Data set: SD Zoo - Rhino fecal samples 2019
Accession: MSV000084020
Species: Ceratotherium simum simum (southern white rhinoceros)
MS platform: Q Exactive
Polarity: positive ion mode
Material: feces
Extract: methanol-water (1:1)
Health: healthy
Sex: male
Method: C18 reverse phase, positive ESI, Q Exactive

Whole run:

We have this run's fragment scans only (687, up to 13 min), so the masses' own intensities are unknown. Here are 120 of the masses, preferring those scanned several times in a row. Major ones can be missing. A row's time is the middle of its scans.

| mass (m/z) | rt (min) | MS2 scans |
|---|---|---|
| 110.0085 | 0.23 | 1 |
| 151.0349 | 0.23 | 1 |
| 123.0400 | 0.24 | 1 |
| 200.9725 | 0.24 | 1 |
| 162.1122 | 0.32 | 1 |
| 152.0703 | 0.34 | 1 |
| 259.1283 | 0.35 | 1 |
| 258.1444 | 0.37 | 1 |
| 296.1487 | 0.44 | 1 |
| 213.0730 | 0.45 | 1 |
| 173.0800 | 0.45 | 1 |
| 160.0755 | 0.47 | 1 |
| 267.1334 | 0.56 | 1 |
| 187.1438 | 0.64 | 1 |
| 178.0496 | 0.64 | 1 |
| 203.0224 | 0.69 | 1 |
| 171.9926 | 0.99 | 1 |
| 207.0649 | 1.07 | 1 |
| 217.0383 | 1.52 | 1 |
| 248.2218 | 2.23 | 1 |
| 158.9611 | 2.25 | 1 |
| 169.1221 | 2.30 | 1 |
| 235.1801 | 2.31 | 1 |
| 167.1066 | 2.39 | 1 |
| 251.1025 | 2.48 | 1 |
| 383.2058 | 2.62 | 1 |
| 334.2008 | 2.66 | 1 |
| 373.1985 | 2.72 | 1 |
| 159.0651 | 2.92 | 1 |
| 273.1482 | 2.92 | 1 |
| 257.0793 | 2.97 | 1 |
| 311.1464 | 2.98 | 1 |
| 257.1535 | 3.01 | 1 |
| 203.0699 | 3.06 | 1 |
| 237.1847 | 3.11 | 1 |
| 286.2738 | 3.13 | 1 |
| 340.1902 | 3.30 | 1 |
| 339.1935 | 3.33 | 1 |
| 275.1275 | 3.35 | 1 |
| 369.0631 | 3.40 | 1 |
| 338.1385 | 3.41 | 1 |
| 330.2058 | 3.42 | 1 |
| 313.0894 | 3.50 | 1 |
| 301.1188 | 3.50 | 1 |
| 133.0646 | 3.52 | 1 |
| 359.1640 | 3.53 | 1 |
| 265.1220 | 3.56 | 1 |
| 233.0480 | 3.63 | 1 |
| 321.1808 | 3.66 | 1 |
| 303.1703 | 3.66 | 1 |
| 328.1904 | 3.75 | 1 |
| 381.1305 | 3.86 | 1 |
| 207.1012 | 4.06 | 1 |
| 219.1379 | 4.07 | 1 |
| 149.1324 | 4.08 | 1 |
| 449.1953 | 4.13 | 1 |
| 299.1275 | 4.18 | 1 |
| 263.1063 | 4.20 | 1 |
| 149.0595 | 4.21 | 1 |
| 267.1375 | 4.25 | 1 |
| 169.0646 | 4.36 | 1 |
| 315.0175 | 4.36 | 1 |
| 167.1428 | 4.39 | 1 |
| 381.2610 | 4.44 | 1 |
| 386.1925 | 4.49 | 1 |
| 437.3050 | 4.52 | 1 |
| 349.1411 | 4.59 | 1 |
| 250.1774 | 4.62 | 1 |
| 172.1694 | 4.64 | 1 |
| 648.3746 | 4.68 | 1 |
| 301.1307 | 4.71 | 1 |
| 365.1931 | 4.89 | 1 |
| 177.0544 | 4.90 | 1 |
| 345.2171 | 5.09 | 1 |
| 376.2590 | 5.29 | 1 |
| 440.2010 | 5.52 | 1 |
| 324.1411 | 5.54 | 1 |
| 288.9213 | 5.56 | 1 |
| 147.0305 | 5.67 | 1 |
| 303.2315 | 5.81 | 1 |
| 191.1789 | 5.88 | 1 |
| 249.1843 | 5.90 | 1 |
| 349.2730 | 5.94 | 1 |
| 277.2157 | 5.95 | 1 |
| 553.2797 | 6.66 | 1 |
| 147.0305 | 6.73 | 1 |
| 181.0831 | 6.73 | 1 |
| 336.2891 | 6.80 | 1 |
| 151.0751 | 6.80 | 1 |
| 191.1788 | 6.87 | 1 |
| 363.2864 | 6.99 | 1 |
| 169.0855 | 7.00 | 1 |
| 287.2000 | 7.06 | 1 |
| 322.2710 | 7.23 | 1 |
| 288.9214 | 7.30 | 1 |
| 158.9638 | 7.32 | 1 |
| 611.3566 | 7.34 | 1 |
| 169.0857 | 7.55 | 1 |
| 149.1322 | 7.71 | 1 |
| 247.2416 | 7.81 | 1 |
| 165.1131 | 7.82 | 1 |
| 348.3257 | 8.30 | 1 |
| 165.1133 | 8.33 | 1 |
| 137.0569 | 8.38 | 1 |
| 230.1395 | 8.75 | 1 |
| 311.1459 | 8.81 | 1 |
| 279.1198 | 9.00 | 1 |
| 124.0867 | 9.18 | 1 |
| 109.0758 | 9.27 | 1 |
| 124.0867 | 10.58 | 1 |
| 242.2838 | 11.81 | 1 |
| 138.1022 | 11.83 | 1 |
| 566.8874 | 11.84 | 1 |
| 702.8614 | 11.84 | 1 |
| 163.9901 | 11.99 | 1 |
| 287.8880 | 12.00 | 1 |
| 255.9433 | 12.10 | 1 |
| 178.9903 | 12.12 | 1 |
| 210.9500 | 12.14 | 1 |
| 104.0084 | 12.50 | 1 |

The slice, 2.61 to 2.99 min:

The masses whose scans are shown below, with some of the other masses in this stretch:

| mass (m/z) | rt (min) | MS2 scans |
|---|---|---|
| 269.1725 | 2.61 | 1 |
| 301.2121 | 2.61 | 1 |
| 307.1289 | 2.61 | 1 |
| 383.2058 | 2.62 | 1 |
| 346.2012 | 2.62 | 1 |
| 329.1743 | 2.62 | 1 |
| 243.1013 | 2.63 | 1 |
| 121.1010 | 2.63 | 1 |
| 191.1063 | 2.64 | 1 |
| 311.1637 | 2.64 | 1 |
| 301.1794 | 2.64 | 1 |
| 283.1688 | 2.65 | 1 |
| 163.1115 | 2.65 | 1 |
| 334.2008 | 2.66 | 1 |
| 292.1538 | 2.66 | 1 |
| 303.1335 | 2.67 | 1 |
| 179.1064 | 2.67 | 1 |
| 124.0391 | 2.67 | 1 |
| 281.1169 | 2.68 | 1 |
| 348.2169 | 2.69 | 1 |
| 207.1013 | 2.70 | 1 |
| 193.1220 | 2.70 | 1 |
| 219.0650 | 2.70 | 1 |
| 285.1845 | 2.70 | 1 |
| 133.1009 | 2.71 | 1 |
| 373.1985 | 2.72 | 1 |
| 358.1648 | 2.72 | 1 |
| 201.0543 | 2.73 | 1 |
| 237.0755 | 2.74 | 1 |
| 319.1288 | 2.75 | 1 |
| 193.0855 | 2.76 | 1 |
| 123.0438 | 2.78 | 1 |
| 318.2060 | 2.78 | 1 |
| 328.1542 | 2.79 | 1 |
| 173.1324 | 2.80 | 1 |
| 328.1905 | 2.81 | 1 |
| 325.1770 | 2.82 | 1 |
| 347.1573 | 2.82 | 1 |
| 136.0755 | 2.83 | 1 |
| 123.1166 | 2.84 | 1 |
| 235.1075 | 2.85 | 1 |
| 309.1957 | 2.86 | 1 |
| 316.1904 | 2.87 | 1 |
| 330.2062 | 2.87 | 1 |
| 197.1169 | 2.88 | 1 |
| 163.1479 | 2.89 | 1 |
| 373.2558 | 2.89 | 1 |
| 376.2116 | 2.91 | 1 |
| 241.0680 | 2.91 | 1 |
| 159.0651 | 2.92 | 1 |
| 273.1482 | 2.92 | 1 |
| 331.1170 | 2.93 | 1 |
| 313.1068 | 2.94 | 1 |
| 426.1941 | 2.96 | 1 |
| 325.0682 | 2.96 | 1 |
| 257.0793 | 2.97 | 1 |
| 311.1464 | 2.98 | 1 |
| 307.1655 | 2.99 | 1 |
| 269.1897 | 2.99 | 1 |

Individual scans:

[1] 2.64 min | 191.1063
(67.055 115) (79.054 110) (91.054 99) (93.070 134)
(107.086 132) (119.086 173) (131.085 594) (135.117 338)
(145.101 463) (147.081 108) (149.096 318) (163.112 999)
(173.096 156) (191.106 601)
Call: Composition C12H15O2+; not identified further. Confidence 1.00.
Peak assignments:
- 67.055 C5H7+
- 79.054 C6H7+
- 91.054 C7H7+
- 93.070 C7H9+ (C5H6O2 lost)
- 107.086 C8H11+ (C4H4O2 lost)
- 119.086 C9H11+ (C3H4O2 lost)
- 131.085 C10H11+ (C2H4O2 lost)
- 135.117 C10H15+ (C2O2 lost)
- 145.101 C11H13+ (CH2O2 lost)
- 147.081 C10H11O+ (C2H4O lost)
- 149.096 C10H13O+ (C2H2O lost)
- 163.112 C11H15O+ (CO lost)
- 173.096 C12H13O+ (H2O lost)
- 191.106 precursor

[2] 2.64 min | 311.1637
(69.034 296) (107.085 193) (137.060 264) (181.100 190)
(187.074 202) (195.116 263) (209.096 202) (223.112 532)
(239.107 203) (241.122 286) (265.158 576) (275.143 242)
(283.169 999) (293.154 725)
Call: Composition C20H23O3+; not identified further. Confidence 0.99.
Peak assignments:
- 69.034 C4H5O+
- 107.085 C8H11+
- 137.060 C8H9O2+
- 187.074 C12H11O2+
- 195.116 C15H15+
- 209.096 C15H13O+
- 223.112 C16H15O+ (C4H8O2 lost)
- 239.107 C16H15O2+ (C4H8O lost)
- 241.122 C16H17O2+ (C4H6O lost)
- 265.158 C19H21O+ (CH2O2 lost)
- 275.143 C20H19O+ (2 H2O lost)
- 283.169 C19H23O2+ (CO lost)
- 293.154 C20H21O2+ (H2O lost)

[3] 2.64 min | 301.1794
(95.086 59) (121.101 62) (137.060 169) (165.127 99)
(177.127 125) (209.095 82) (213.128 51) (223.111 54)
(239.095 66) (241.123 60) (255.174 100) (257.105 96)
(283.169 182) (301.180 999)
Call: Composition C19H25O3+; not identified further. Confidence 0.99.
Peak assignments:
- 95.086 C7H11+
- 121.101 C9H13+
- 137.060 C8H9O2+
- 165.127 C11H17O+
- 177.127 C12H17O+
- 213.128 C15H17O+ (C4H8O2 lost)
- 223.111 C16H15O+
- 255.174 C18H23O+ (CH2O2 lost)
- 283.169 C19H23O2+ (H2O lost)
- 301.180 precursor

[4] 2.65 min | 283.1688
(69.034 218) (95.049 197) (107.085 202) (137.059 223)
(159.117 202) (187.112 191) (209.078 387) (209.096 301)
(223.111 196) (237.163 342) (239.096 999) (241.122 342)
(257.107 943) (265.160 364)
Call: Precursor loses C3H6 to 241.122, CH2O2 to 237.163. Fragments with one fitting formula: 159.117 C12H15+, 107.085 C8H11+, 95.049 C6H7O+, 69.034 C4H5O+.

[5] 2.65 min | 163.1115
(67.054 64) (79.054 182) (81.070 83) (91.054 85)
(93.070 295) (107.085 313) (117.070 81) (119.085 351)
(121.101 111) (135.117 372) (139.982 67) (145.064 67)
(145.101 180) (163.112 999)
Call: Composition C11H15O+; not identified further. Confidence 1.00.
Peak assignments:
- 67.054 C5H7+ (C6H8O lost)
- 79.054 C6H7+ (C5H8O lost)
- 81.070 C6H9+ (C5H6O lost)
- 91.054 C7H7+ (C4H8O lost)
- 93.070 C7H9+ (C4H6O lost)
- 107.085 C8H11+ (C3H4O lost)
- 117.070 C9H9+ (C2H6O lost)
- 119.085 C9H11+ (C2H4O lost)
- 121.101 C9H13+ (C2H2O lost)
- 135.117 C10H15+ (CO lost)
- 145.101 C11H13+ (H2O lost)
- 163.112 precursor

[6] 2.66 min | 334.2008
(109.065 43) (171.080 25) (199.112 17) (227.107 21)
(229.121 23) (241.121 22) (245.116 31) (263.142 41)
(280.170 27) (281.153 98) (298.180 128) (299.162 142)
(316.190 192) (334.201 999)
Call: Composition C19H28NO4+; not identified further. Confidence 0.99.
Peak assignments:
- 109.065 C7H9O+
- 171.080 C12H11O+
- 199.112 C14H15O+
- 229.121 C15H17O2+
- 263.142 C19H19O+
- 280.170 C19H22NO+ (3 H2O lost)
- 281.153 C19H21O2+ (2 H2O + NH3 lost)
- 298.180 C19H24NO2+ (2 H2O lost)
- 316.190 C19H26NO3+ (H2O lost)
- 334.201 precursor

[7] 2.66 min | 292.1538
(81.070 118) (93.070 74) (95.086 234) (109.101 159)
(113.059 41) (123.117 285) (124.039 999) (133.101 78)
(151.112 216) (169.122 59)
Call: Ion C16H22NO4+, likely [M+H]+ of C16H21NO4; structure open. Confidence 0.86.
Peak assignments:
- 81.070 C6H9+
- 93.070 C7H9+
- 95.086 C7H11+
- 109.101 C8H13+
- 113.059 C6H9O2+
- 123.117 C9H15+
- 124.039 C6H6NO2+
- 133.101 C10H13+
- 151.112 C10H15O+
- 169.122 C10H17O2+

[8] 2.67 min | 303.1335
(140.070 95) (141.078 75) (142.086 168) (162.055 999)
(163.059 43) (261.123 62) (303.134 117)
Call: Ion C16H19N2O4+, likely [M+H]+ of C16H18N2O4; structure open. Confidence 0.84.
Peak assignments:
- 140.070 C7H10NO2+
- 142.086 C7H12NO2+
- 162.055 C9H8NO2+
- 261.123 C14H17N2O3+ (C2H2O lost)
- 303.134 precursor

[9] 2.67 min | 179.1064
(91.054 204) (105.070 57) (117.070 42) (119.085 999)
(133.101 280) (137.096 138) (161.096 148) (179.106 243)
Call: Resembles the [M+H-H2O]+ spectrum of 3-hydroxy-4,6-nonadienoic acid (CCC=CC=CC(O)CC(=O)O, m/z 153.0910); the precursor differs by +C2H2. (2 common, 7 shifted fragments) That gives C11H15O2+. Likely change: C2H2 more (two carbons and a double bond). Treat the relationship as a lead only.
Peak assignments:
- 91.054 C7H7+ (C4H8O2 lost)
- 105.070 C8H9+ (C3H6O2 lost)
- 117.070 C9H9+ (C2H6O2 lost)
- 119.085 C9H11+ (C2H4O2 lost)
- 133.101 C10H13+ (CH2O2 lost)
- 137.096 C9H13O+ (C2H2O lost)
- 161.096 C11H13O+ (H2O lost)
- 179.106 precursor

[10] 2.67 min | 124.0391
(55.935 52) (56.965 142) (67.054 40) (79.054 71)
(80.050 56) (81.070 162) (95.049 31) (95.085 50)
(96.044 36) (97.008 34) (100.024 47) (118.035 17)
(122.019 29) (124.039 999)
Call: Tentative composition C6H6NO2+.

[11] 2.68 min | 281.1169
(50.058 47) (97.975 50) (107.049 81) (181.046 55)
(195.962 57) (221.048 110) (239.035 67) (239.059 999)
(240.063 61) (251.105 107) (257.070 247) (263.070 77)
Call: Composition C18H17O3+; not identified further. A better scan would help confirm this. Much of the strong signal is not assigned to this ion.

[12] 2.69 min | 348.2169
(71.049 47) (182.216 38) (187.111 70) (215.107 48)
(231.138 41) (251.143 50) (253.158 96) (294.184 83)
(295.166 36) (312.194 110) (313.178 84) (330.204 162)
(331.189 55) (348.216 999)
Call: Tentative composition C20H30NO4+. Confidence 0.79.
Peak assignments:
- 71.049 C4H7O+
- 187.111 C13H15O+
- 231.138 C15H19O2+
- 251.143 C18H19O+
- 253.158 C18H21O+
- 294.184 C20H24NO+ (3 H2O lost)
- 312.194 C20H26NO2+ (2 H2O lost)
- 348.216 precursor

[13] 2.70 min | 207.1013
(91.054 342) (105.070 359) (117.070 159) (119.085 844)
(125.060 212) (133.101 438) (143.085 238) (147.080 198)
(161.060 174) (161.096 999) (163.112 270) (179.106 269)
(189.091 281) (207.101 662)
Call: Composition C12H15O3+; not identified further. Confidence 1.00.
Peak assignments:
- 91.054 C7H7+
- 105.070 C8H9+
- 117.070 C9H9+ (C3H6O3 lost)
- 119.085 C9H11+ (C3H4O3 lost)
- 125.060 C7H9O2+ (C5H6O lost)
- 133.101 C10H13+ (C2H2O3 lost)
- 143.085 C11H11+ (CH2O2 + H2O lost)
- 147.080 C10H11O+ (C2H4O2 lost)
- 161.060 C10H9O2+ (C2H6O lost)
- 161.096 C11H13O+ (CH2O2 lost)
- 163.112 C11H15O+ (CO2 lost)
- 179.106 C11H15O2+ (CO lost)
- 189.091 C12H13O2+ (H2O lost)
- 207.101 precursor

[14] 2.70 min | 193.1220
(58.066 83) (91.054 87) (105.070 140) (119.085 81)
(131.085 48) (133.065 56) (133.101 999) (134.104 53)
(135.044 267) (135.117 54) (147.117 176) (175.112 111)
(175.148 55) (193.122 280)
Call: Composition C12H17O2+; not identified further. Confidence 1.00.
Peak assignments:
- 91.054 C7H7+
- 105.070 C8H9+ (C4H8O2 lost)
- 119.085 C9H11+ (C3H6O2 lost)
- 131.085 C10H11+ (C2H6O2 lost)
- 133.065 C9H9O+ (C3H8O lost)
- 133.101 C10H13+ (C2H4O2 lost)
- 135.044 C8H7O2+ (C4H10 lost)
- 135.117 C10H15+ (C2H2O2 lost)
- 147.117 C11H15+ (CH2O2 lost)
- 175.112 C12H15O+ (H2O lost)
- 193.122 precursor

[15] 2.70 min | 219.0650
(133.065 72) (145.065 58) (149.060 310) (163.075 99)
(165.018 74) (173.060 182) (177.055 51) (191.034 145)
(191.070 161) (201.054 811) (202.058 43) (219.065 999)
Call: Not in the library, but it fragments like a known compound (Cc1oc(=O)c2c(O)cc(O)c(C=O)c2c1C) offset by -15.9949 = -O. 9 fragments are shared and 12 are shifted. So [M+H]+ of C12H10O4. Probably one oxygen fewer (a deoxy form); the site is not known. Treat the relationship as a lead only.
Peak assignments:
- 133.065 C9H9O+ (C3H2O3 lost)
- 145.065 C10H9O+ (C2H2O3 lost)
- 149.060 C9H9O2+ (C3H2O2 lost)
- 163.075 C10H11O2+ (C2O2 lost)
- 173.060 C11H9O2+ (CH2O2 lost)
- 177.055 C10H9O3+ (C2H2O lost)
- 191.034 C10H7O4+ (C2H4 lost)
- 191.070 C11H11O3+ (CO lost)
- 201.054 C12H9O3+ (H2O lost)
- 219.065 precursor

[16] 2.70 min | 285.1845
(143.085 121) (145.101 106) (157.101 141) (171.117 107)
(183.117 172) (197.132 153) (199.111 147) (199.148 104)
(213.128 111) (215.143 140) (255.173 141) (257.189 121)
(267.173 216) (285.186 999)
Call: Composition C19H25O2+; not identified further. Confidence 1.00.
Peak assignments:
- 143.085 C11H11+
- 145.101 C11H13+
- 157.101 C12H13+
- 171.117 C13H15+
- 183.117 C14H15+
- 197.132 C15H17+ (C4H8O2 lost)
- 199.111 C14H15O+ (C5H10O lost)
- 199.148 C15H19+ (C4H6O2 lost)
- 215.143 C15H19O+ (C4H6O lost)
- 255.173 C18H23O+ (CH2O lost)
- 257.189 C18H25O+ (CO lost)
- 267.173 C19H23O+ (H2O lost)
- 285.186 precursor

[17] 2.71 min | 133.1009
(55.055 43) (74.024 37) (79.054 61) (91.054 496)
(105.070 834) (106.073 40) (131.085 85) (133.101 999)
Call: Composition C10H13+; not identified further. Confidence 1.00.
Peak assignments:
- 55.055 C4H7+ (C6H6 lost)
- 79.054 C6H7+ (C4H6 lost)
- 91.054 C7H7+ (C3H6 lost)
- 105.070 C8H9+ (C2H4 lost)
- 133.101 precursor

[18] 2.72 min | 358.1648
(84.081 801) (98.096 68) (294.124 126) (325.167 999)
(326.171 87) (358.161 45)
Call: Composition C20H24NO5+; not identified further.

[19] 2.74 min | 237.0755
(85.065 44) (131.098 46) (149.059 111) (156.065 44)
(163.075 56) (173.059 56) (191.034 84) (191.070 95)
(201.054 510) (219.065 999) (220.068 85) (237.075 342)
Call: Ion C12H13O5+, likely [M+H]+ of C12H12O5; structure open. Confidence 0.87.
Peak assignments:
- 85.065 C5H9O+
- 149.059 C9H9O2+ (C3H4O3 lost)
- 163.075 C10H11O2+ (C2H2O3 lost)
- 173.059 C11H9O2+ (CH2O2 + H2O lost)
- 191.034 C10H7O4+ (C2H6O lost)
- 191.070 C11H11O3+ (CH2O2 lost)
- 201.054 C12H9O3+ (2 H2O lost)
- 219.065 C12H11O4+ (H2O lost)
- 237.075 precursor

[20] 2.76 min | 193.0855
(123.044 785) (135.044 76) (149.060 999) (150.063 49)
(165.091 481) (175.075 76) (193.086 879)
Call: Composition C11H13O3+; not identified further. Confidence 1.00.
Peak assignments:
- 123.044 C7H7O2+ (C4H6O lost)
- 135.044 C8H7O2+ (C3H6O lost)
- 149.060 C9H9O2+ (C2H4O lost)
- 165.091 C10H13O2+ (CO lost)
- 175.075 C11H11O2+ (H2O lost)
- 193.086 precursor

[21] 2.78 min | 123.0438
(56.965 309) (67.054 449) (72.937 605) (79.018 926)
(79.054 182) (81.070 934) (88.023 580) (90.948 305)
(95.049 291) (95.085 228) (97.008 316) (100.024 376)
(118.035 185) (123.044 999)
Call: Composition C7H7O2+; not identified further. May be an in-source fragment.

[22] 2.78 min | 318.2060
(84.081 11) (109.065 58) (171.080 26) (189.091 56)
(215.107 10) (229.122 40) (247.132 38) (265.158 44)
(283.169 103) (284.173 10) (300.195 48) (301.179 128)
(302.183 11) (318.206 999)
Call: Composition C19H28NO3+; not identified further. Confidence 0.99.
Peak assignments:
- 84.081 C5H10N+
- 109.065 C7H9O+
- 171.080 C12H11O+
- 189.091 C12H13O2+
- 215.107 C14H15O2+
- 229.122 C15H17O2+ (C4H11NO lost)
- 247.132 C15H19O3+ (C4H9N lost)
- 265.158 C19H21O+ (2 H2O + NH3 lost)
- 283.169 C19H23O2+ (H2O + NH3 lost)
- 300.195 C19H26NO2+ (H2O lost)
- 301.179 C19H25O3+ (NH3 lost)
- 318.206 precursor

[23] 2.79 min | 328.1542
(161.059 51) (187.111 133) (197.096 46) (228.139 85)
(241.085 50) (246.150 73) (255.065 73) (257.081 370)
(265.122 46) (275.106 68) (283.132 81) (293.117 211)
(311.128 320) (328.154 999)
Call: Composition C19H22NO4+; not identified further. Confidence 0.96.
Peak assignments:
- 161.059 C10H9O2+
- 187.111 C13H15O+
- 197.096 C14H13O+
- 228.139 C15H18NO+
- 241.085 C15H13O3+ (C4H9NO lost)
- 255.065 C15H11O4+ (C4H11N lost)
- 257.081 C15H13O4+ (C4H9N lost)
- 265.122 C18H17O2+ (CH5NO2 lost)
- 275.106 C19H15O2+ (2 H2O + NH3 lost)
- 283.132 C18H19O3+ (CH3NO lost)
- 293.117 C19H17O3+ (H2O + NH3 lost)
- 311.128 C19H19O4+ (NH3 lost)
- 328.154 precursor

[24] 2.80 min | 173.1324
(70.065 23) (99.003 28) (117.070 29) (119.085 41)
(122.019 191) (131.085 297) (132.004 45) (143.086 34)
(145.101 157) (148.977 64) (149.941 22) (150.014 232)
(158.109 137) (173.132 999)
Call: Composition C13H17+; not identified further. Confidence 1.00.
Peak assignments:
- 117.070 C9H9+ (C4H8 lost)
- 119.085 C9H11+ (C4H6 lost)
- 131.085 C10H11+ (C3H6 lost)
- 143.086 C11H11+ (C2H6 lost)
- 145.101 C11H13+ (C2H4 lost)
- 158.109 C12H14+•
- 173.132 precursor
Chance of each structure:
- 4,6,7-trimethyl-1,2,3,4-tetrahydronaphthalen-1-ol, Cc1cc2c(cc1C)C(O)CCC2C as [M+H-H2O]+, p=0.10
- 2,2,4,7-tetramethyl-1,3-dihydroinden-1-ol, Cc1ccc(C)c2c1CC(C)(C)C2O as [M+H-H2O]+, p=0.04
- 1,1,6-Trimethyl-1,2-dihydronaphthalene, Cc1ccc2c(c1)C=CCC2(C)C as [M+H]+, p=0.03
- something else, p=0.83

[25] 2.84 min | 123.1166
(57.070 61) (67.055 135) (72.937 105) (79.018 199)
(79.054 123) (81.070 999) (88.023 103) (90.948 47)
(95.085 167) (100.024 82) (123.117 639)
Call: Composition C9H15+; not identified further. Confidence 1.00.
Peak assignments:
- 57.070 C4H9+ (C5H6 lost)
- 67.055 C5H7+ (C4H8 lost)
- 79.054 C6H7+ (C3H8 lost)
- 81.070 C6H9+ (C3H6 lost)
- 95.085 C7H11+ (C2H4 lost)
- 123.117 precursor

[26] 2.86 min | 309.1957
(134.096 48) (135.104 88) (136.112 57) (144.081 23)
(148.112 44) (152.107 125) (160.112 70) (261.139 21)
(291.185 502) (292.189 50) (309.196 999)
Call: Likely CC=C1C[N+]2(C)C3CC1C(CO)C2Cc1c3[nH]c2ccccc12 (C20H25N2O, [M]+). Confidence 0.74. Likely class: Macroline alkaloids.
Peak assignments:
- 134.096 C9H12N+
- 135.104 C9H13N+•
- 136.112 C9H14N+
- 144.081 C10H10N+
- 148.112 C10H14N+
- 152.107 C9H14NO+
- 160.112 C11H14N+
- 261.139 C18H17N2+
- 291.185 C20H23N2+ (H2O lost)
- 309.196 precursor
Chance of each structure for C20H25N2O [M]+:
- CC=C1C[N+]2(C)C3CC1C(CO)C2Cc1c3[nH]c2ccccc12, p=0.74
- something else, p=0.26

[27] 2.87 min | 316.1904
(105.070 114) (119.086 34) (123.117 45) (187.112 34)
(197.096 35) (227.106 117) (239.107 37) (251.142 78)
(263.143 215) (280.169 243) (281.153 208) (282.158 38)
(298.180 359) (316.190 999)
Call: Composition C19H26NO3+; not identified further. Confidence 0.98.
Peak assignments:
- 105.070 C8H9+
- 119.086 C9H11+
- 123.117 C9H15+
- 187.112 C13H15O+
- 197.096 C14H13O+
- 227.106 C15H15O2+ (C4H11NO lost)
- 239.107 C16H15O2+
- 251.142 C18H19O+
- 263.143 C19H19O+ (2 H2O + NH3 lost)
- 280.169 C19H22NO+ (2 H2O lost)
- 281.153 C19H21O2+ (H2O + NH3 lost)
- 298.180 C19H24NO2+ (H2O lost)
- 316.190 precursor

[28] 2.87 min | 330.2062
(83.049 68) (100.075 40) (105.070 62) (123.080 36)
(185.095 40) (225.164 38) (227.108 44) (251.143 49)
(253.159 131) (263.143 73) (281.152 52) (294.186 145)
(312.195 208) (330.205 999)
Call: Composition C20H28NO3+; not identified further. Confidence 0.96.
Peak assignments:
- 83.049 C5H7O+
- 100.075 C5H10NO+
- 105.070 C8H9+
- 123.080 C8H11O+
- 185.095 C13H13O+
- 225.164 C17H21+
- 251.143 C18H19O+
- 253.159 C18H21O+ (C2H7NO2 lost)
- 263.143 C19H19O+
- 294.186 C20H24NO+ (2 H2O lost)
- 312.195 C20H26NO2+ (H2O lost)
- 330.205 precursor
Chance of each structure for C20H27NO3 [M+H]+:
- Hetisine, C=C1CC23CC4C5C6(C)CC(O)CC57C(C2C(O)C1C(O)C37)N4C6, p=0.16
- something else, p=0.84

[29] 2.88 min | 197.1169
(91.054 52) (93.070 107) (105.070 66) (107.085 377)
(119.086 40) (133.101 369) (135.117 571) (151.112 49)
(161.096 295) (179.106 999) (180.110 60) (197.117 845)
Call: Loliolide, C11H16O3, [M+H]+, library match (level 2). SMILES CC1(C)CC(O)CC2(C)OC(=O)C=C12. Belongs to Benzofurans.
Peak assignments:
- 91.054 C7H7+
- 93.070 C7H9+
- 105.070 C8H9+ (C3H8O3 lost)
- 107.085 C8H11+ (C3H6O3 lost)
- 119.086 C9H11+ (C2H6O3 lost)
- 133.101 C10H13+ (CH2O2 + H2O lost)
- 135.117 C10H15+ (CH2O3 lost)
- 151.112 C10H15O+ (CH2O2 lost)
- 161.096 C11H13O+ (2 H2O lost)
- 179.106 C11H15O2+ (H2O lost)
- 197.117 precursor

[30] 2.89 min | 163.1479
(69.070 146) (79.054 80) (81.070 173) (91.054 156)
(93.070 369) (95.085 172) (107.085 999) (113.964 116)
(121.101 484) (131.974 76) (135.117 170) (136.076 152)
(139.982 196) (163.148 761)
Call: Composition C12H19+; not identified further. Confidence 0.99.
Peak assignments:
- 69.070 C5H9+ (C7H10 lost)
- 79.054 C6H7+ (C6H12 lost)
- 81.070 C6H9+ (C6H10 lost)
- 91.054 C7H7+ (C5H12 lost)
- 93.070 C7H9+ (C5H10 lost)
- 95.085 C7H11+ (C5H8 lost)
- 107.085 C8H11+ (C4H8 lost)
- 121.101 C9H13+ (C3H6 lost)
- 135.117 C10H15+ (C2H4 lost)
- 163.148 precursor

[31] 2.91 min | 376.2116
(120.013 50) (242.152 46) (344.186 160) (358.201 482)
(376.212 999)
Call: Tentative composition C21H30NO5+. Confidence 0.87.
Peak assignments:
- 344.186 C20H26NO4+ (CH4O lost)
- 358.201 C21H28NO4+ (H2O lost)
- 376.212 precursor
Chance of each structure for C21H29NO5 [M+H]+:
- COc1cc2c(c(OC)c1OC)CCCN1CCC3=CC(O)C(OC)CC321, p=0.14
- something else, p=0.86

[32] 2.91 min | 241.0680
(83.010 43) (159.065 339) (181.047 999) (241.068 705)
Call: [M+Na]+ of C9H14O6: triacetin, CC(=O)OCC(COC(C)=O)OC(C)=O. Confidence 0.91. Likely class: Glycerolipids.
Peak assignments:
- 83.010 C2H4NaO2+
- 159.065 C7H11O4+ (C2H3NaO2 lost)
- 181.047 C7H10NaO4+ (C2H4O2 lost)
- 241.068 precursor
Chance of each structure for C9H14O6 [M+Na]+:
- triacetin, CC(=O)OCC(COC(C)=O)OC(C)=O, p=0.91
- something else, p=0.09

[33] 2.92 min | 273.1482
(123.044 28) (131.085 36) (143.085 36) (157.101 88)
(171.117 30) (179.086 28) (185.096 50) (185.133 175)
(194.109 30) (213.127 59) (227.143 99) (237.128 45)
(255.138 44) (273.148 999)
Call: Composition C17H21O3+; not identified further. Confidence 1.00.
Peak assignments:
- 123.044 C7H7O2+
- 131.085 C10H11+
- 143.085 C11H11+
- 157.101 C12H13+
- 171.117 C13H15+
- 179.086 C14H11+
- 185.096 C13H13O+ (C4H8O2 lost)
- 185.133 C14H17+ (C3H4O3 lost)
- 194.109 C15H14+•
- 213.127 C15H17O+ (C2H4O2 lost)
- 227.143 C16H19O+ (CH2O2 lost)
- 255.138 C17H19O2+ (H2O lost)
- 273.148 precursor

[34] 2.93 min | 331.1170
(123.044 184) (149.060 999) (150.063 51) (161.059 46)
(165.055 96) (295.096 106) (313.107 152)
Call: Ion C18H19O6+, likely [M+H]+ of C18H18O6; structure open. Confidence 0.99.
Peak assignments:
- 123.044 C7H7O2+
- 149.060 C9H9O2+
- 161.059 C10H9O2+
- 165.055 C9H9O3+
- 295.096 C18H15O4+ (2 H2O lost)
- 313.107 C18H17O5+ (H2O lost)
Chance of each structure for C18H18O6 [M+H]+:
- 3,4-bis[(3,4-dihydroxyphenyl)methyl]oxolan-2-one, O=C1OCC(Cc2ccc(O)c(O)c2)C1Cc1ccc(O)c(O)c1, p=0.13
- O=C1OCC(Cc2cc(O)cc(O)c2)C1Cc1cc(O)cc(O)c1 (in silico), p=0.06
- something else, p=0.81

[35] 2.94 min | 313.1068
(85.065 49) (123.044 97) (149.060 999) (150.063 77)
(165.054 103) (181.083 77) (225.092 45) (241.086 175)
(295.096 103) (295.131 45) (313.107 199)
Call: Appears at about the same time as scan 34, and together they fit one molecule, C18H18O6, as [M+H]+ there and [M+H-H2O]+ here. The ion is then C18H17O5+.
Peak assignments:
- 85.065 C5H9O+
- 123.044 C7H7O2+
- 149.060 C9H9O2+
- 165.054 C9H9O3+
- 241.086 C15H13O3+ (C3H4O2 lost)
- 295.096 C18H15O4+ (H2O lost)
- 313.107 precursor

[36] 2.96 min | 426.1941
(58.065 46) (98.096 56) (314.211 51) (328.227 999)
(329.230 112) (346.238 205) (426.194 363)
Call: Tentative composition C21H32NO6S+. Confidence 0.70.
Peak assignments:
- 58.065 C3H8N+
- 98.096 C6H12N+
- 314.211 C20H28NO2+
- 328.227 C21H30NO2+ (H2O4S lost)
- 426.194 precursor

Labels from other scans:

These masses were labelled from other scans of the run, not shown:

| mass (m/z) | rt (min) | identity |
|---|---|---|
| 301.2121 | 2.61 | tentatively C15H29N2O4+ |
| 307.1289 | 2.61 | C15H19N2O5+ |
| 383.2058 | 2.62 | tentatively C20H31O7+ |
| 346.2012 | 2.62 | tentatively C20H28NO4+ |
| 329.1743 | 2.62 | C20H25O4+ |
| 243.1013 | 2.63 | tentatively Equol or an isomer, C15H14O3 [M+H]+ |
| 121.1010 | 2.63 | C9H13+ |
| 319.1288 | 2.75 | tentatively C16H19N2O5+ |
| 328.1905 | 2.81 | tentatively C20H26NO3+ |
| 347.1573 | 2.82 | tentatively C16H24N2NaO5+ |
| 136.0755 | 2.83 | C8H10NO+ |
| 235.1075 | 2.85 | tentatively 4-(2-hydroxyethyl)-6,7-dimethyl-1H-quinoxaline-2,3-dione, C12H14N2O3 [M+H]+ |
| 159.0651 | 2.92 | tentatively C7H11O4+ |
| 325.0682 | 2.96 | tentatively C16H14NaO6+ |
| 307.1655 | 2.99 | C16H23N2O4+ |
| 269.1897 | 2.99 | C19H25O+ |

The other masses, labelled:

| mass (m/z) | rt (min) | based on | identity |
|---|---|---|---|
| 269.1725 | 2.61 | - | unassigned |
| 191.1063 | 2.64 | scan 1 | C12H15O2+ |
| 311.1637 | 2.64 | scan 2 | C20H23O3+ |
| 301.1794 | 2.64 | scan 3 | C19H25O3+ |
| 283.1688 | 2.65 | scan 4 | unassigned |
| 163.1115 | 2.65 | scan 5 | C11H15O+ |
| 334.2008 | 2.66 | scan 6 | C19H28NO4+ |
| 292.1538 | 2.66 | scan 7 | probably C16H21NO4 [M+H]+ |
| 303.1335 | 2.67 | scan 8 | probably C16H18N2O4 [M+H]+ |
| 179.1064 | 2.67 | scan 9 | C11H15O2+ |
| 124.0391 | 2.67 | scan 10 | tentatively C6H6NO2+ |
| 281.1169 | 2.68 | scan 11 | probably C18H17O3+ (the spectrum may be mixed) |
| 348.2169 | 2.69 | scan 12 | tentatively C20H30NO4+ |
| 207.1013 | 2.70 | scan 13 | C12H15O3+ |
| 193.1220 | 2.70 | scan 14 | C12H17O2+ |
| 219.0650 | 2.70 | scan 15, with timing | probably [M+H-H2O]+ of the molecule that gives 237.0755 (C12H12O5) |
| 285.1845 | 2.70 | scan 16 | C19H25O2+ |
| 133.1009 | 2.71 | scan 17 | C10H13+ |
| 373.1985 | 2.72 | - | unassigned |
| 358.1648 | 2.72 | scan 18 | probably C20H24NO5+ |
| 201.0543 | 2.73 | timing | probably [M+H-2H2O]+ of the molecule that gives 237.0755 (C12H12O5) |
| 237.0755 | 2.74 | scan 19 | probably C12H12O5 [M+H]+ |
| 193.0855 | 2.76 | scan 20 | C11H13O3+ |
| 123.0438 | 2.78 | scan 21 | probably C7H7O2+ |
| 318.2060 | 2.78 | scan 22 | C19H28NO3+ |
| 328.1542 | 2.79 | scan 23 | C19H22NO4+ |
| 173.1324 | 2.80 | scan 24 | C13H17+ |
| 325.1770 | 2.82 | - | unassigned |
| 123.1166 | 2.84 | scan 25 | C9H15+ |
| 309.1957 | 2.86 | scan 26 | likely CC=C1C[N+]2(C)C3CC1C(CO)C2Cc1c3[nH]c2ccccc12, C20H25N2O [M]+ |
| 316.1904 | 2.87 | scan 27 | C19H26NO3+ |
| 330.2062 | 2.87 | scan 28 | C20H28NO3+ |
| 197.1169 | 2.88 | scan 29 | putatively Loliolide, C11H16O3 [M+H]+ |
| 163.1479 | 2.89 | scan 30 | C12H19+ |
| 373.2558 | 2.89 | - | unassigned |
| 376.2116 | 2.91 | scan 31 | tentatively C21H30NO5+ |
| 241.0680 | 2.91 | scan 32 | triacetin, C9H14O6 [M+Na]+ |
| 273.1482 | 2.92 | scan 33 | C17H21O3+ |
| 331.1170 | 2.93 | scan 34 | probably C18H18O6 [M+H]+ |
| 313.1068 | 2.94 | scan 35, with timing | probably [M+H-H2O]+ of the molecule that gives 331.1170 (C18H18O6) |
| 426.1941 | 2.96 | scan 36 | tentatively C21H32NO6S+ |
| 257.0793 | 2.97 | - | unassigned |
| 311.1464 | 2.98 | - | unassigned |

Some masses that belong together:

- At 2.74 min, 3 masses probably come from one molecule, C12H12O5: 237.0755 [M+H]+, 219.0650 [M+H-H2O]+ and 201.0543 [M+H-2H2O]+.
- At 2.93 min, 2 masses probably come from one molecule, C18H18O6: 331.1170 [M+H]+ and 313.1068 [M+H-H2O]+.